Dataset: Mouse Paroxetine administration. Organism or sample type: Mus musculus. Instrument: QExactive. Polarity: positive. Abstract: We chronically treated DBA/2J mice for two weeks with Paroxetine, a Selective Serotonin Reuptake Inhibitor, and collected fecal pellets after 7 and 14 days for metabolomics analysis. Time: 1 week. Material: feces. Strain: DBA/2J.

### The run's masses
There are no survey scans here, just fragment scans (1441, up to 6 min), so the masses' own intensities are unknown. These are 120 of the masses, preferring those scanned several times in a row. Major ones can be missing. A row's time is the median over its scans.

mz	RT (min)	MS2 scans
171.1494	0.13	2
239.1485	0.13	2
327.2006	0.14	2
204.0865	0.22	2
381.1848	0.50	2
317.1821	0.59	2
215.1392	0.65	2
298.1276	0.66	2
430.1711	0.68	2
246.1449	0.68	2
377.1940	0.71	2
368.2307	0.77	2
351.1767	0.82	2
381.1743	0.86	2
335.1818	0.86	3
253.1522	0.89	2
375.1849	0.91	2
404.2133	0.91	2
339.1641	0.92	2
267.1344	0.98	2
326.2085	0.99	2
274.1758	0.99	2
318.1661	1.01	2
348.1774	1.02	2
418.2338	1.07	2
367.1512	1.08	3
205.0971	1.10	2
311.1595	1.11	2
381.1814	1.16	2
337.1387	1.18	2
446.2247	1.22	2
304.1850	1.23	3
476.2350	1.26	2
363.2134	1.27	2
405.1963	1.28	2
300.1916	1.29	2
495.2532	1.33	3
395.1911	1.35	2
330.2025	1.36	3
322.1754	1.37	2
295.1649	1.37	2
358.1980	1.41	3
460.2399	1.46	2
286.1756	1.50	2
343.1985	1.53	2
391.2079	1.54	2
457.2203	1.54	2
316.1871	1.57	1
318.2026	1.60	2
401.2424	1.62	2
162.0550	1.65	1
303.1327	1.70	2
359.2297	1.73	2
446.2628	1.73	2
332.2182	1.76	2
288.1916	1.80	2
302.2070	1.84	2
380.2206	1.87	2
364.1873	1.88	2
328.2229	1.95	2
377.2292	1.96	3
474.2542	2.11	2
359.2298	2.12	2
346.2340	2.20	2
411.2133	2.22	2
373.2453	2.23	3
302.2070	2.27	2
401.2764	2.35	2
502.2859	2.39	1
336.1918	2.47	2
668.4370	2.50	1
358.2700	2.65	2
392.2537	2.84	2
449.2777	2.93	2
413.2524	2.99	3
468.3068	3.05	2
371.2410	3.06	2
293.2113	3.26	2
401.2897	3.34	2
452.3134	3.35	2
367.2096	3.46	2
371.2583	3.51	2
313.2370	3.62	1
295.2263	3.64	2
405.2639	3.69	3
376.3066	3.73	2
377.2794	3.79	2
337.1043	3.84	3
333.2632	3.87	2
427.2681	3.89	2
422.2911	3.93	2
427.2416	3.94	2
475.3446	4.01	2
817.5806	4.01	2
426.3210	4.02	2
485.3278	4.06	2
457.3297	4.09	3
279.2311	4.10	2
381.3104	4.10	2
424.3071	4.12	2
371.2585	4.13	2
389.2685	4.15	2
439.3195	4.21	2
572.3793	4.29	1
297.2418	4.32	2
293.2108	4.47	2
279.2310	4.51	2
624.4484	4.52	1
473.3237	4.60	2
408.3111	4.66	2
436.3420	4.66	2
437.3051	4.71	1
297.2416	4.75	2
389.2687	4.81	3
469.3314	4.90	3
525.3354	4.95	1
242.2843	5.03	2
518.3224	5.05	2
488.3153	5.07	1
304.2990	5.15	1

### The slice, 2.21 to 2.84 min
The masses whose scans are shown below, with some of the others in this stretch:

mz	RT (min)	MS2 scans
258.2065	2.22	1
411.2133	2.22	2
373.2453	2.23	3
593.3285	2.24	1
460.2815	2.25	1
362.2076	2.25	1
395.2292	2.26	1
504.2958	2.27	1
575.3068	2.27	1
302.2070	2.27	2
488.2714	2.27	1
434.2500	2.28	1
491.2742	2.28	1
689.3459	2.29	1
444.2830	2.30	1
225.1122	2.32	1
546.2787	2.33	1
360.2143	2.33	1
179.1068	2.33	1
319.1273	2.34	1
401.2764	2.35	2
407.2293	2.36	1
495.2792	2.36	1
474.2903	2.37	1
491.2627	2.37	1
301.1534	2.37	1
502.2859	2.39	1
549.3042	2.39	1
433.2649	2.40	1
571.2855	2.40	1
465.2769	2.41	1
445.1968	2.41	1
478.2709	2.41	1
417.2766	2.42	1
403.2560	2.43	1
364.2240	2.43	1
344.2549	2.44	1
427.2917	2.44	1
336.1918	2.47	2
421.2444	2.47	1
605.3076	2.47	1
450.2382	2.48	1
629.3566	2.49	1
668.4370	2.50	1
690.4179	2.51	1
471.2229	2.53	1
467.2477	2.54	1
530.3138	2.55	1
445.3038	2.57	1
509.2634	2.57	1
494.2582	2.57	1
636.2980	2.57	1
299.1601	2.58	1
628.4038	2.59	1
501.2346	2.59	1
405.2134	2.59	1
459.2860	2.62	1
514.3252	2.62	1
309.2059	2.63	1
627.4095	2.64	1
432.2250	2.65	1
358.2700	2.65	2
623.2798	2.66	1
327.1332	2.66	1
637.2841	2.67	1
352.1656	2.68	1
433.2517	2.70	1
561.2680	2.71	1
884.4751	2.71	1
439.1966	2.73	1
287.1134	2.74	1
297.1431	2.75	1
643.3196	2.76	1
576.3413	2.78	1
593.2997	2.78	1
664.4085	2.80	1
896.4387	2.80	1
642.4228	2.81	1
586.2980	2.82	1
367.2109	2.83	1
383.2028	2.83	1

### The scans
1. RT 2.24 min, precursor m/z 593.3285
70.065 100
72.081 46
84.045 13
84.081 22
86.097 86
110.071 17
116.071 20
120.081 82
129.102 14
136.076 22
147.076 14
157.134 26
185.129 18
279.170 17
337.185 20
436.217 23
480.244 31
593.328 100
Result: Best ion formula, uncertain: C26H46N6NaO8+. This ion alone may not settle the call.
Annotated peaks: 593.328 = C26H46N6NaO8+ (precursor); 436.217 = C18H31N5NaO6+ loss of C8H15NO2; 279.170 = C15H23N2O3+; 185.129 = C9H17N2O2+; 157.134 = C8H17N2O+; 147.076 = C5H11N2O3+; 136.076 = C8H10NO+; 129.102 = C6H13N2O+; 116.071 = C5H10NO2+; 110.071 = C5H8N3+; 86.097 = C5H12N+; 84.081 = C5H10N+; 84.045 = C4H6NO+; 72.081 = C4H10N+; 70.065 = C4H8N+

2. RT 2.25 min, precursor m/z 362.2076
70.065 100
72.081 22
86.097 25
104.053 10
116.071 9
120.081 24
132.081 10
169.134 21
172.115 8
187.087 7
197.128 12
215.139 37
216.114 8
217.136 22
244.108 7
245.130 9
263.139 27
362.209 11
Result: Ion C19H28N3O4+, likely [M+H]+ of C19H27N3O4; structure open.
Annotated peaks: 362.209 = C19H28N3O4+ (precursor); 263.139 = C14H19N2O3+ loss of C5H9NO; 244.108 = C13H14N3O2+ loss of C6H14O2; 216.114 = C12H14N3O+ loss of C7H14O3; 215.139 = C10H19N2O3+ loss of C9H9NO; 197.128 = C10H17N2O2+ loss of C9H11NO2; 187.087 = C11H11N2O+ loss of C8H17NO3; 169.134 = C9H17N2O+ loss of C10H11NO3; 132.081 = C9H10N+; 116.071 = C5H10NO2+; 86.097 = C5H12N+; 72.081 = C4H10N+; 70.065 = C4H8N+
Structure candidates for C19H27N3O4 [M+H]+, most likely first: 9% Pro-Phe-Val, CC(C)C(NC(=O)C(Cc1ccccc1)NC(=O)C1CCCN1)C(=O)O; 3% Phe-Pro-Val, CC(C)C(NC(=O)C1CCCN1C(=O)C(N)Cc1ccccc1)C(=O)O; 88% none of these

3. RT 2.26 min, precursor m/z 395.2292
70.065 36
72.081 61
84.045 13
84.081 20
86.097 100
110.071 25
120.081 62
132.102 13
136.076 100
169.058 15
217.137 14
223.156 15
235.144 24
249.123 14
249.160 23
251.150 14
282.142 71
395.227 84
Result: Best ion formula, uncertain: C17H32N4NaO5+.
Annotated peaks: 395.227 = C17H32N4NaO5+ (precursor); 282.142 = C11H21N3NaO4+ loss of C6H11NO; 251.150 = C12H19N4O2+; 249.160 = C14H21N2O2+; 235.144 = C13H19N2O2+; 223.156 = C11H19N4O+ loss of C6H13NaO4; 169.058 = C5H10N2NaO3+; 136.076 = C8H10NO+; 132.102 = C6H14NO2+; 110.071 = C5H8N3+; 86.097 = C5H12N+; 84.081 = C5H10N+; 84.045 = C4H6NO+; 72.081 = C4H10N+; 70.065 = C4H8N+

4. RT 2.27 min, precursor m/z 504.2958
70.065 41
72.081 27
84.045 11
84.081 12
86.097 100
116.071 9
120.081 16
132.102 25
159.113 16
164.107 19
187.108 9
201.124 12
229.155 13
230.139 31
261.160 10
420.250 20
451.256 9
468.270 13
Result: By mass alone: 164.107 C10H14NO+, 159.113 C7H15N2O2+, 132.102 C6H14NO2+, 116.071 C5H10NO2+, 86.097 C5H12N+, 84.081 C5H10N+, 84.045 C4H6NO+, 72.081 C4H10N+, 70.065 C4H8N+. Possible markers: 86.097 (leucine or isoleucine immonium), 70.065 (proline immonium). Formula: undetermined. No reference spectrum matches.

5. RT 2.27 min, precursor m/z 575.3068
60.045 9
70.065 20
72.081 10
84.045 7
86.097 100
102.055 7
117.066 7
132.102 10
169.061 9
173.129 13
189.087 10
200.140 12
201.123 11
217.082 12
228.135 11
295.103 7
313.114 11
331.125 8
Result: By mass alone: 173.129 C8H17N2O2+, 169.061 C7H9N2O3+, 132.102 C6H14NO2+, 117.066 C4H9N2O2+, 102.055 C4H8NO2+, 86.097 C5H12N+, 84.045 C4H6NO+, 72.081 C4H10N+, 70.065 C4H8N+, 60.045 C2H6NO+. Possible markers: 86.097 (leucine or isoleucine immonium), 70.065 (proline immonium). Formula: undetermined. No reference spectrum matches.

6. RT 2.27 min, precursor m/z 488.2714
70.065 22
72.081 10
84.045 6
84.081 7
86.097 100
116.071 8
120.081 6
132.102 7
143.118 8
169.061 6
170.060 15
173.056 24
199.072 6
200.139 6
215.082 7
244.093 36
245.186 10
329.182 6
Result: Best ion formula, uncertain: C21H38N5O8+.
Annotated peaks: 329.182 = C14H25N4O5+ loss of C7H13NO3; 245.186 = C12H25N2O3+; 244.093 = C9H14N3O5+; 215.082 = C12H11N2O2+; 200.139 = C9H18N3O2+; 199.072 = C8H11N2O4+; 173.056 = C6H9N2O4+; 170.060 = C11H8NO+; 169.061 = C7H9N2O3+; 143.118 = C7H15N2O+; 132.102 = C6H14NO2+; 116.071 = C5H10NO2+; 86.097 = C5H12N+; 84.081 = C5H10N+; 84.045 = C4H6NO+; 72.081 = C4H10N+; 70.065 = C4H8N+

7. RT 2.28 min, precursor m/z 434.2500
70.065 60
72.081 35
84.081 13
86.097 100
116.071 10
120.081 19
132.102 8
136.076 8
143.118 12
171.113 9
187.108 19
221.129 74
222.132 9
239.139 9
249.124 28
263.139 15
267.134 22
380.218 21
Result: Neutral losses: 3 H2O to 380.218. By mass alone: 171.113 C8H15N2O2+, 143.118 C7H15N2O+, 136.076 C8H10NO+, 132.102 C6H14NO2+, 116.071 C5H10NO2+, 86.097 C5H12N+, 84.081 C5H10N+, 72.081 C4H10N+, 70.065 C4H8N+. Possible markers: 86.097 (leucine or isoleucine immonium), 70.065 (proline immonium). Formula: undetermined. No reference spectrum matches.

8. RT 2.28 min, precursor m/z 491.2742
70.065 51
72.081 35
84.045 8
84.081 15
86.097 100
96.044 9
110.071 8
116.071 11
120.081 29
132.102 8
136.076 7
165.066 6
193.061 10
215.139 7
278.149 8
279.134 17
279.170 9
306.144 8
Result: By mass alone: 136.076 C8H10NO+, 116.071 C5H10NO2+, 110.071 C5H8N3+, 96.044 C5H6NO+, 86.097 C5H12N+, 84.081 C5H10N+, 84.045 C4H6NO+, 72.081 C4H10N+, 70.065 C4H8N+. Possible markers: 86.097 (leucine or isoleucine immonium), 70.065 (proline immonium). Formula: undetermined. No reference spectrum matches.

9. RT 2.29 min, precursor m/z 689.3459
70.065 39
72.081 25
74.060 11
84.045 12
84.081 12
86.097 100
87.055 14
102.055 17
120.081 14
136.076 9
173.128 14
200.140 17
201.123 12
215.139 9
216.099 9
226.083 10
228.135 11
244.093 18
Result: By mass alone: 136.076 C8H10NO+, 102.055 C4H8NO2+, 87.055 C3H7N2O+, 86.097 C5H12N+, 84.081 C5H10N+, 84.045 C4H6NO+, 74.060 C3H8NO+, 72.081 C4H10N+, 70.065 C4H8N+. Possible markers: 86.097 (leucine or isoleucine immonium), 70.065 (proline immonium). Formula: undetermined. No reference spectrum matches.

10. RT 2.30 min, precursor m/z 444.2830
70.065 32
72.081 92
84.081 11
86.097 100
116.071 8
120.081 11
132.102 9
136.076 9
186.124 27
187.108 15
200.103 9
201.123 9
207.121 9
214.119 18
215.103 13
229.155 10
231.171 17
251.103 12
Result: Ion C20H38N5O6+, likely [M+H]+ of C20H37N5O6; structure open.
Annotated peaks: 231.171 = C11H23N2O3+; 229.155 = C11H21N2O3+; 215.103 = C9H15N2O4+; 214.119 = C9H16N3O3+; 201.123 = C9H17N2O3+; 200.103 = C8H14N3O3+; 187.108 = C8H15N2O3+; 186.124 = C8H16N3O2+; 136.076 = C8H10NO+; 132.102 = C6H14NO2+; 116.071 = C5H10NO2+; 86.097 = C5H12N+; 84.081 = C5H10N+; 72.081 = C4H10N+; 70.065 = C4H8N+

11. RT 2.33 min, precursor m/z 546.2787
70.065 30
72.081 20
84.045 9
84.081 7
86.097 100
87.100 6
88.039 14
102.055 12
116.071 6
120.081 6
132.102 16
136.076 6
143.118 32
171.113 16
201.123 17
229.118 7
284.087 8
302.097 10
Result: Ion C23H40N5O10+, likely [M+H]+ of C23H39N5O10; structure open.
Annotated peaks: 302.097 = C11H16N3O7+; 284.087 = C11H14N3O6+; 229.118 = C10H17N2O4+; 201.123 = C9H17N2O3+; 171.113 = C8H15N2O2+; 143.118 = C7H15N2O+; 136.076 = C8H10NO+; 132.102 = C6H14NO2+; 116.071 = C5H10NO2+; 102.055 = C4H8NO2+; 88.039 = C3H6NO2+; 86.097 = C5H12N+; 84.081 = C5H10N+; 84.045 = C4H6NO+; 72.081 = C4H10N+; 70.065 = C4H8N+

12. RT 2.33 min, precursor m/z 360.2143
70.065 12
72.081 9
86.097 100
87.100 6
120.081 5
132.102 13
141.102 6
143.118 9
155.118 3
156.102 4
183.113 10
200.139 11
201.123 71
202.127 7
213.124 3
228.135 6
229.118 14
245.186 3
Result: Ion C16H30N3O6+, likely [M+H]+ of C16H29N3O6; structure open.
Annotated peaks: 229.118 = C10H17N2O4+ loss of C6H13NO2; 228.135 = C10H18N3O3+ loss of C6H12O3; 201.123 = C9H17N2O3+ loss of C7H13NO3; 200.139 = C9H18N3O2+ loss of C7H12O4; 183.113 = C9H15N2O2+ loss of C7H15NO4; 143.118 = C7H15N2O+; 141.102 = C7H13N2O+; 132.102 = C6H14NO2+; 86.097 = C5H12N+; 72.081 = C4H10N+; 70.065 = C4H8N+
Structure candidates for C16H29N3O6 [M+H]+, most likely first: 13% Ile-Asp-Ile, CCC(C)C(N)C(=O)NC(CC(=O)O)C(=O)NC(C(=O)O)C(C)CC; 8% Leu-Asp-Ile, CCC(C)C(NC(=O)C(CC(=O)O)NC(=O)C(N)CC(C)C)C(=O)O; 6% Ile-Asp-Leu, CCC(C)C(N)C(=O)NC(CC(=O)O)C(=O)NC(CC(C)C)C(=O)O; 6% Leu-Asp-Leu, CC(C)CC(N)C(=O)NC(CC(=O)O)C(=O)NC(CC(C)C)C(=O)O; 67% none of these

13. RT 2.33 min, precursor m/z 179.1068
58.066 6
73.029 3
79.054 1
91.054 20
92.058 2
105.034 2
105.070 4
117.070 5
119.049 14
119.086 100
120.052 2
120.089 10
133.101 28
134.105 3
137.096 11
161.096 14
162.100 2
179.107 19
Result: Ion C11H15O2+, likely [M+H]+ of C11H14O2; structure open.
Annotated peaks: 179.107 = C11H15O2+ (precursor); 161.096 = C11H13O+ loss of H2O; 137.096 = C9H13O+ loss of C2H2O; 133.101 = C10H13+ loss of CH2O2; 119.086 = C9H11+ loss of C2H4O2; 119.049 = C8H7O+ loss of C3H8O; 117.070 = C9H9+ loss of C2H6O2; 105.070 = C8H9+ loss of C3H6O2; 91.054 = C7H7+ loss of C4H8O2

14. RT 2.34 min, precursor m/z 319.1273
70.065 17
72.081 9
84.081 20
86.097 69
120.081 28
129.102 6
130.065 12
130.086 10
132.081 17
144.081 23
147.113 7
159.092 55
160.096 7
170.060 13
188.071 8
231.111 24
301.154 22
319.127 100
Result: Ion C14H20N2NaO5+, likely [M+Na]+ of C14H20N2O5; structure open. This ion alone may not settle the call.
Annotated peaks: 319.127 = C14H20N2NaO5+ (precursor); 231.111 = C11H16N2NaO2+ loss of C3H4O3; 188.071 = C11H10NO2+; 170.060 = C11H8NO+; 159.092 = C10H11N2+ loss of C4H9NaO5; 147.113 = C6H15N2O2+ loss of C8H5NaO3; 144.081 = C10H10N+ loss of C4H10NNaO5; 132.081 = C9H10N+ loss of C5H10NNaO5; 130.086 = C6H12NO2+ loss of C8H8NNaO3; 130.065 = C9H8N+ loss of C5H12NNaO5; 129.102 = C6H13N2O+ loss of C8H7NaO4; 86.097 = C5H12N+; 84.081 = C5H10N+; 72.081 = C4H10N+; 70.065 = C4H8N+

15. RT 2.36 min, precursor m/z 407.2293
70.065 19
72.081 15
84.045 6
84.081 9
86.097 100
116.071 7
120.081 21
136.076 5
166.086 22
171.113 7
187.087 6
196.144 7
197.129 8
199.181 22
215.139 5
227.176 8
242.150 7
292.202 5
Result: [M+H]+ of C20H30N4O5; a weak lead is Gln-Ile-Phe, CCC(C)C(NC(=O)C(N)CCC(N)=O)C(=O)NC(Cc1ccccc1)C(=O)O or something close to it.
Annotated peaks: 292.202 = C16H26N3O2+ loss of C4H5NO3; 242.150 = C11H20N3O3+ loss of C9H11NO2; 227.176 = C12H23N2O2+ loss of C8H8N2O3; 215.139 = C10H19N2O3+ loss of C10H12N2O2; 199.181 = C11H23N2O+; 197.129 = C10H17N2O2+; 196.144 = C10H18N3O+; 187.087 = C11H11N2O+; 171.113 = C8H15N2O2+; 166.086 = C9H12NO2+; 136.076 = C8H10NO+; 116.071 = C5H10NO2+; 86.097 = C5H12N+; 84.081 = C5H10N+; 84.045 = C4H6NO+; 72.081 = C4H10N+; 70.065 = C4H8N+
Structure candidates for C20H30N4O5 [M+H]+, most likely first: 26% Gln-Ile-Phe, CCC(C)C(NC(=O)C(N)CCC(N)=O)C(=O)NC(Cc1ccccc1)C(=O)O; 8% Gln-Leu-Phe, CC(C)CC(NC(=O)C(N)CCC(N)=O)C(=O)NC(Cc1ccccc1)C(=O)O; 66% none of these

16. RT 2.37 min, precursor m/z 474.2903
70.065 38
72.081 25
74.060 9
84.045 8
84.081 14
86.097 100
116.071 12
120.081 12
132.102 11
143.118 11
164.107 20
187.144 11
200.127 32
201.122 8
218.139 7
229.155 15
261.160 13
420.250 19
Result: Best ion formula, uncertain: C21H40N5O7+. This scan alone may not settle the call.
Annotated peaks: 229.155 = C11H21N2O3+; 200.127 = C10H18NO3+; 187.144 = C9H19N2O2+; 164.107 = C10H14NO+; 143.118 = C7H15N2O+; 132.102 = C6H14NO2+; 116.071 = C5H10NO2+; 86.097 = C5H12N+; 84.081 = C5H10N+; 84.045 = C4H6NO+; 74.060 = C3H8NO+; 72.081 = C4H10N+; 70.065 = C4H8N+

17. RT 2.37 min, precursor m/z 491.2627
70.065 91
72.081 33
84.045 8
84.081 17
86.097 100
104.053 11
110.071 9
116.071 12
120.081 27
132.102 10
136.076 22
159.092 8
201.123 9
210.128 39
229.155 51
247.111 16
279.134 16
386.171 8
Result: By mass alone: 159.092 C10H11N2+, 136.076 C8H10NO+, 132.102 C6H14NO2+, 116.071 C5H10NO2+, 86.097 C5H12N+, 84.081 C5H10N+, 84.045 C4H6NO+, 72.081 C4H10N+, 70.065 C4H8N+. Possible markers: 136.076 (tyrosine immonium), 86.097 (leucine or isoleucine immonium), 84.081 (lysine or pipecolate immonium). Formula: undetermined. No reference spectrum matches.

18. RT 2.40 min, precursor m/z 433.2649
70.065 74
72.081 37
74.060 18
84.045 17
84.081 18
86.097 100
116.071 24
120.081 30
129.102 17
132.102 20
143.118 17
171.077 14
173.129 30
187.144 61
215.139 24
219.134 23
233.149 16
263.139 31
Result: Best ion formula, uncertain: C19H37N4O7+.
Annotated peaks: 233.149 = C10H21N2O4+; 219.134 = C9H19N2O4+; 215.139 = C10H19N2O3+; 187.144 = C9H19N2O2+; 173.129 = C8H17N2O2+; 171.077 = C7H11N2O3+; 143.118 = C7H15N2O+; 132.102 = C6H14NO2+; 129.102 = C6H13N2O+; 116.071 = C5H10NO2+; 86.097 = C5H12N+; 84.081 = C5H10N+; 84.045 = C4H6NO+; 74.060 = C3H8NO+; 72.081 = C4H10N+; 70.065 = C4H8N+

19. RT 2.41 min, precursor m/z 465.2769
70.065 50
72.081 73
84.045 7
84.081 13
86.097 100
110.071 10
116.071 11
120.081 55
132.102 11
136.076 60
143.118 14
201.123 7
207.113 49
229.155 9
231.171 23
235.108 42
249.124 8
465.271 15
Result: By mass alone: 143.118 C7H15N2O+, 136.076 C8H10NO+, 132.102 C6H14NO2+, 116.071 C5H10NO2+, 110.071 C5H8N3+, 86.097 C5H12N+, 84.081 C5H10N+, 84.045 C4H6NO+, 72.081 C4H10N+, 70.065 C4H8N+. Possible markers: 136.076 (tyrosine immonium), 86.097 (leucine or isoleucine immonium), 70.065 (proline immonium). Candidate ion formulas, none certain: C25H41N2O4S+ 0.22. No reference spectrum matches.

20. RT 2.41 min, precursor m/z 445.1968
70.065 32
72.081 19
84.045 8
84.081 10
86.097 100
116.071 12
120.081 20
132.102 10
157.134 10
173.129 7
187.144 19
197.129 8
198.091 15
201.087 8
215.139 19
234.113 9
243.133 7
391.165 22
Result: Neutral losses: 3 H2O to 391.165. Candidate ion formulas, none certain: C23H29N2O7+ 0.60. Top candidate: [M+H]+ of C23H28N2O7. If C23H29N2O7+: assigned ions: 391.165 C23H23N2O4+, 243.133 C11H19N2O4+, 234.113 C13H16NO3+, 215.139 C10H19N2O3+, 201.087 C8H13N2O4+, 198.091 C13H12NO+, 197.129 C10H17N2O2+, 187.144 C9H19N2O2+, 173.129 C8H17N2O2+, 157.134 C8H17N2O+, 132.102 C6H14NO2+, 116.071 C5H10NO2+, 86.097 C5H12N+, 84.081 C5H10N+, 84.045 C4H6NO+, 72.081 C4H10N+, 70.065 C4H8N+. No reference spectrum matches.

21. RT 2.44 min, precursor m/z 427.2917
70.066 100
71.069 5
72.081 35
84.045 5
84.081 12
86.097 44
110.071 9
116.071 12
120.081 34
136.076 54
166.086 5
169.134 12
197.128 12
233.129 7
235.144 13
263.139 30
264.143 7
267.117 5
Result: Ion C21H39N4O5+, likely [M+H]+ of C21H38N4O5; structure open. This scan alone may not settle the call.
Annotated peaks: 235.144 = C13H19N2O2+ loss of C8H20N2O3; 233.129 = C13H17N2O2+; 197.128 = C10H17N2O2+; 169.134 = C9H17N2O+; 166.086 = C9H12NO2+; 136.076 = C8H10NO+; 116.071 = C5H10NO2+; 110.071 = C5H8N3+; 86.097 = C5H12N+; 84.081 = C5H10N+; 84.045 = C4H6NO+; 72.081 = C4H10N+; 70.066 = C4H8N+
Structure candidates for C21H38N4O5 [M+H]+, most likely first: 12% CC(C)CC(NC(=O)C(N)C(C)C)C(=O)N1CCCC1C(=O)NC(C(=O)O)C(C)C; 5% CCC(C)C(NC(=O)C(N)C(C)C)C(=O)N1CCCC1C(=O)NC(C(=O)O)C(C)C (in silico); 83% none of these

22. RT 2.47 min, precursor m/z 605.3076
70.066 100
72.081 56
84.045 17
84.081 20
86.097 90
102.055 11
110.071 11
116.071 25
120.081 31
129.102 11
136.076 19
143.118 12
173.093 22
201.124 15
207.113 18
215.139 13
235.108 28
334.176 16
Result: By mass alone: 143.118 C7H15N2O+, 136.076 C8H10NO+, 116.071 C5H10NO2+, 110.071 C5H8N3+, 102.055 C4H8NO2+, 86.097 C5H12N+, 84.081 C5H10N+, 84.045 C4H6NO+, 72.081 C4H10N+, 70.066 C4H8N+. Possible markers: 136.076 (tyrosine immonium), 86.097 (leucine or isoleucine immonium), 84.081 (lysine or pipecolate immonium). Candidate ion formulas, none certain: C31H45N2O10+ 0.15. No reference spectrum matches.

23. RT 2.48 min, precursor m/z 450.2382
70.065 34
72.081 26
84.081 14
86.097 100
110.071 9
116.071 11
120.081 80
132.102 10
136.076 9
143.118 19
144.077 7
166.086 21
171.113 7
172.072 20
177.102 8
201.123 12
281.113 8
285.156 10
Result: Candidate ion formulas, none certain: C26H32N3O4+ 0.55. Top candidate: [M+H]+ of C26H31N3O4. If C26H32N3O4+: assigned product ions: 201.123 C9H17N2O3+, 177.102 C10H13N2O+, 172.072 C6H10N3O3+, 171.113 C8H15N2O2+, 166.086 C9H12NO2+, 144.077 C5H10N3O2+, 143.118 C7H15N2O+, 136.076 C8H10NO+, 132.102 C6H14NO2+, 116.071 C5H10NO2+, 110.071 C5H8N3+, 86.097 C5H12N+, 84.081 C5H10N+, 72.081 C4H10N+, 70.065 C4H8N+. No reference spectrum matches.

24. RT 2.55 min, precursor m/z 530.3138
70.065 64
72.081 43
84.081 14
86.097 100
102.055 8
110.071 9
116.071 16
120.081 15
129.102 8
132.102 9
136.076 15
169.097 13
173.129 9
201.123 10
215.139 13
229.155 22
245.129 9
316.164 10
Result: By mass alone: 136.076 C8H10NO+, 132.102 C6H14NO2+, 129.102 C6H13N2O+, 116.071 C5H10NO2+, 110.071 C5H8N3+, 102.055 C4H8NO2+, 86.097 C5H12N+, 84.081 C5H10N+, 72.081 C4H10N+, 70.065 C4H8N+. Possible markers: 86.097 (leucine or isoleucine immonium), 70.065 (proline immonium). Formula: undetermined. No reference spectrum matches.

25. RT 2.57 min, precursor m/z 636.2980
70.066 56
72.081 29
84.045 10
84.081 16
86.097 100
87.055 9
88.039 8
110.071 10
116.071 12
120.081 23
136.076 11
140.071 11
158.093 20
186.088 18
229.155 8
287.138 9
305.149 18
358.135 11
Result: By mass alone: 158.093 C6H12N3O2+, 136.076 C8H10NO+, 116.071 C5H10NO2+, 110.071 C5H8N3+, 88.039 C3H6NO2+, 87.055 C3H7N2O+, 86.097 C5H12N+, 84.081 C5H10N+, 84.045 C4H6NO+, 72.081 C4H10N+, 70.066 C4H8N+. Possible markers: 86.097 (leucine or isoleucine immonium), 84.081 (lysine or pipecolate immonium), 70.066 (proline immonium). Formula: undetermined. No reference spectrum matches.

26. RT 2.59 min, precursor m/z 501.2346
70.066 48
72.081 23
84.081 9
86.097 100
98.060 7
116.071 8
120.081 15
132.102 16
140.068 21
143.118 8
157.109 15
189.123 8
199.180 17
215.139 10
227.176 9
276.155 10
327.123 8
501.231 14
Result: Best ion formula, uncertain: C23H34N4NaO7+. This ion alone may not settle the call.
Annotated peaks: 501.231 = C23H34N4NaO7+ (precursor); 327.123 = C19H19O5+; 276.155 = C11H22N3O5+; 227.176 = C12H23N2O2+; 215.139 = C10H19N2O3+; 199.180 = C11H23N2O+; 189.123 = C8H17N2O3+; 157.109 = C6H13N4O+; 143.118 = C7H15N2O+; 140.068 = C5H11NNaO2+; 132.102 = C6H14NO2+; 116.071 = C5H10NO2+; 98.060 = C5H8NO+; 86.097 = C5H12N+; 84.081 = C5H10N+; 72.081 = C4H10N+; 70.066 = C4H8N+

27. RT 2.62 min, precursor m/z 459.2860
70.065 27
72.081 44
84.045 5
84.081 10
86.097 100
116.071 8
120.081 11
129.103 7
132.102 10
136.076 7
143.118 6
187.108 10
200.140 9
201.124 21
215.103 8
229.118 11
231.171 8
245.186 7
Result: By mass alone: 143.118 C7H15N2O+, 136.076 C8H10NO+, 132.102 C6H14NO2+, 129.103 C6H13N2O+, 116.071 C5H10NO2+, 86.097 C5H12N+, 84.081 C5H10N+, 84.045 C4H6NO+, 72.081 C4H10N+, 70.065 C4H8N+. Possible markers: 86.097 (leucine or isoleucine immonium), 70.065 (proline immonium). Candidate ion formulas, none certain: C26H39N2O5+ 0.36. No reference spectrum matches.

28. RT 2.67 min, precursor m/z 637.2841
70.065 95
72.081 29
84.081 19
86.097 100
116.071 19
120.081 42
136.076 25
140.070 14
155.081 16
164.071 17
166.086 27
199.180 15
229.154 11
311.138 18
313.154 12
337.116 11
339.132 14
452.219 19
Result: Ion C33H41N4O9+, likely [M+H]+ of C33H40N4O9; structure open.
Annotated peaks: 452.219 = C25H30N3O5+ loss of C8H11NO4; 339.132 = C16H21NO7+•; 313.154 = C18H21N2O3+; 311.138 = C18H19N2O3+; 199.180 = C11H23N2O+; 166.086 = C9H12NO2+; 164.071 = C9H10NO2+; 155.081 = C7H11N2O2+; 140.070 = C7H10NO2+; 136.076 = C8H10NO+; 116.071 = C5H10NO2+; 86.097 = C5H12N+; 84.081 = C5H10N+; 72.081 = C4H10N+; 70.065 = C4H8N+

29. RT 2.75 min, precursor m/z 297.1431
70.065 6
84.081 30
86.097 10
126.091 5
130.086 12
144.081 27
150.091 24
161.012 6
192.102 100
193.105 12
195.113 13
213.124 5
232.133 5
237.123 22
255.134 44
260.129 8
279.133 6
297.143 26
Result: Ion C14H21N2O5+, likely [M+H]+ of C14H20N2O5; structure open.
Annotated peaks: 297.143 = C14H21N2O5+ (precursor); 255.134 = C12H19N2O4+ loss of C2H2O; 237.123 = C12H17N2O3+ loss of C2H4O2; 213.124 = C10H17N2O3+ loss of C4H4O2; 195.113 = C10H15N2O2+ loss of C4H6O3; 192.102 = C11H14NO2+ loss of C3H7NO3; 150.091 = C9H12NO+ loss of C5H9NO4; 144.081 = C10H10N+ loss of C4H11NO5; 130.086 = C6H12NO2+ loss of C8H9NO3; 126.091 = C7H12NO+ loss of C7H9NO4; 86.097 = C5H12N+; 84.081 = C5H10N+; 70.065 = C4H8N+

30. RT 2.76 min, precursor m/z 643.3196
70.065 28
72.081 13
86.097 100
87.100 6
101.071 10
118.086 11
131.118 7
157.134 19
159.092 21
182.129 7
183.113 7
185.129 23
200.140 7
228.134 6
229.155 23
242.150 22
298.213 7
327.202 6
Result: By mass alone: 159.092 C10H11N2+, 157.134 C8H17N2O+, 131.118 C6H15N2O+, 118.086 C5H12NO2+, 101.071 C4H9N2O+, 86.097 C5H12N+, 72.081 C4H10N+, 70.065 C4H8N+. Possible markers: 159.092 (tryptophan immonium), 86.097 (leucine or isoleucine immonium), 70.065 (proline immonium). Formula: undetermined. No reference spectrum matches.

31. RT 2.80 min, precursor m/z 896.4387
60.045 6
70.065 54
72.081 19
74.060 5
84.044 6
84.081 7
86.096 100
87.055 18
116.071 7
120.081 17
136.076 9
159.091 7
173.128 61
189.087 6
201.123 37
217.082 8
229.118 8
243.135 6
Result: Best ion formula, uncertain: C39H62N9O15+.
Annotated peaks: 229.118 = C10H17N2O4+; 217.082 = C8H13N2O5+; 201.123 = C9H17N2O3+; 189.087 = C7H13N2O4+; 173.128 = C8H17N2O2+; 159.091 = C10H11N2+; 136.076 = C8H10NO+; 116.071 = C5H10NO2+; 87.055 = C3H7N2O+; 86.096 = C5H12N+; 84.081 = C5H10N+; 84.044 = C4H6NO+; 74.060 = C3H8NO+; 72.081 = C4H10N+; 70.065 = C4H8N+; 60.045 = C2H6NO+

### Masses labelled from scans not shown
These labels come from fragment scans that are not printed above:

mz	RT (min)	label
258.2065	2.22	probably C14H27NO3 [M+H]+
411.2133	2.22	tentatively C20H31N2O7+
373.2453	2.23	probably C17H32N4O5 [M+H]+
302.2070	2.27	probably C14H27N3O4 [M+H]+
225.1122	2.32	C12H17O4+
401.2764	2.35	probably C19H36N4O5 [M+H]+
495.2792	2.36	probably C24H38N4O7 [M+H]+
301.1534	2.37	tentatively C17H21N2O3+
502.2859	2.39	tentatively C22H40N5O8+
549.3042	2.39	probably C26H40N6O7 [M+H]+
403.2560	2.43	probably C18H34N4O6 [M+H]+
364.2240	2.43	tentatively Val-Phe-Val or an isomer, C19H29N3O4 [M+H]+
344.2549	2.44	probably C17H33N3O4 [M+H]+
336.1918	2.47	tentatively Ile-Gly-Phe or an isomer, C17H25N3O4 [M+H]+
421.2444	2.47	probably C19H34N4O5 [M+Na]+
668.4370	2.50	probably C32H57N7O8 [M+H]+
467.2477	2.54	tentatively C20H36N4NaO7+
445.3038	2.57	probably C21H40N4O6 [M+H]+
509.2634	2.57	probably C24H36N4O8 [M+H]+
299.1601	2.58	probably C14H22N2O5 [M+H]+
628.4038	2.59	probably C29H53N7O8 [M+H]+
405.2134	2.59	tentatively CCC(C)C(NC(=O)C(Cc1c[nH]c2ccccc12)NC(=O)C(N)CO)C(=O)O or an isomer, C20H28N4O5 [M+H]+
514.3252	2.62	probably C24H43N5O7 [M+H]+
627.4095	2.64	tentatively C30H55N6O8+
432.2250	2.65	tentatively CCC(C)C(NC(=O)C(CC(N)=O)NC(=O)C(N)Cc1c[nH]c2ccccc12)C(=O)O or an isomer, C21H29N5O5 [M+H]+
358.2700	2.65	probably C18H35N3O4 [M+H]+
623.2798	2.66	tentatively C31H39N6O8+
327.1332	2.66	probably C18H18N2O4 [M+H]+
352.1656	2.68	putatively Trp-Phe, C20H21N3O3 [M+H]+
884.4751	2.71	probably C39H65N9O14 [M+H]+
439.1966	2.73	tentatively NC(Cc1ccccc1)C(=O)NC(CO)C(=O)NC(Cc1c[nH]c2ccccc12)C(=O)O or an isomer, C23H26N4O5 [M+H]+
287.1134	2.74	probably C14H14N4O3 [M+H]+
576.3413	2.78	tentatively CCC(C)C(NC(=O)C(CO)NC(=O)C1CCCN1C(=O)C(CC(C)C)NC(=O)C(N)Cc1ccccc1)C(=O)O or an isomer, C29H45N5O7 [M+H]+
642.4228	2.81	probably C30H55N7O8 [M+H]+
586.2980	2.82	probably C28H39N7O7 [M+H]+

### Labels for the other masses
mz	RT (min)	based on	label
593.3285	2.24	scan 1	tentatively C26H46N6NaO8+
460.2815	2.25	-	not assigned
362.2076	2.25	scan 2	probably C19H27N3O4 [M+H]+
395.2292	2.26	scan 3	tentatively C17H32N4NaO5+
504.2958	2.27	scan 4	not assigned
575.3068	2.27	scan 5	not assigned
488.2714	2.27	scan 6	tentatively C21H38N5O8+
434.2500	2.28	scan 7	not assigned
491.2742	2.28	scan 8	not assigned
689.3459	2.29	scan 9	not assigned
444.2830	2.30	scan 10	probably C20H37N5O6 [M+H]+
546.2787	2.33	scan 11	probably C23H39N5O10 [M+H]+
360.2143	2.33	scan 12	probably C16H29N3O6 [M+H]+
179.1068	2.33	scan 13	probably C11H14O2 [M+H]+
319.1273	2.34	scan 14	probably C14H20N2O5 [M+Na]+
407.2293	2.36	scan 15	tentatively Gln-Ile-Phe or an isomer, C20H30N4O5 [M+H]+
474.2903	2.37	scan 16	tentatively C21H40N5O7+
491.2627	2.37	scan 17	not assigned
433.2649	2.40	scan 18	tentatively C19H37N4O7+
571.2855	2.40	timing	probably [M+Na]+ of the molecule that gives 549.3042 (C26H40N6O7)
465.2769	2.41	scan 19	not assigned
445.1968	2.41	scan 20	not assigned
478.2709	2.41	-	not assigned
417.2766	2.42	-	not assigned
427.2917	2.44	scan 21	probably C21H38N4O5 [M+H]+
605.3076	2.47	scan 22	not assigned
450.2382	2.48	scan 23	not assigned
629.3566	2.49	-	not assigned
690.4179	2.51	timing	probably [M+Na]+ of the molecule that gives 668.4370 (C32H57N7O8)
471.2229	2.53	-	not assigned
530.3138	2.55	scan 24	not assigned
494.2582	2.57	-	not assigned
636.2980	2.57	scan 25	not assigned
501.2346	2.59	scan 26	tentatively C23H34N4NaO7+
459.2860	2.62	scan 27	not assigned
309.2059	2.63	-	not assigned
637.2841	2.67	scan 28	probably C33H40N4O9 [M+H]+
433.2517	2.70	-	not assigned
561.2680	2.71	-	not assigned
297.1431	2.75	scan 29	probably C14H20N2O5 [M+H]+
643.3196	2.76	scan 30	not assigned
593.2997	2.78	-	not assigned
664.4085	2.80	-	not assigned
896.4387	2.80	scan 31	tentatively C39H62N9O15+
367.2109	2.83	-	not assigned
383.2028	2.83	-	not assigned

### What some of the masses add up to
- At 2.39 min, 2 masses probably come from one molecule, C26H40N6O7: 549.3042 [M+H]+ and 571.2855 [M+Na]+.
- At 2.50 min, 2 masses probably come from one molecule, C32H57N7O8: 668.4370 [M+H]+ and 690.4179 [M+Na]+.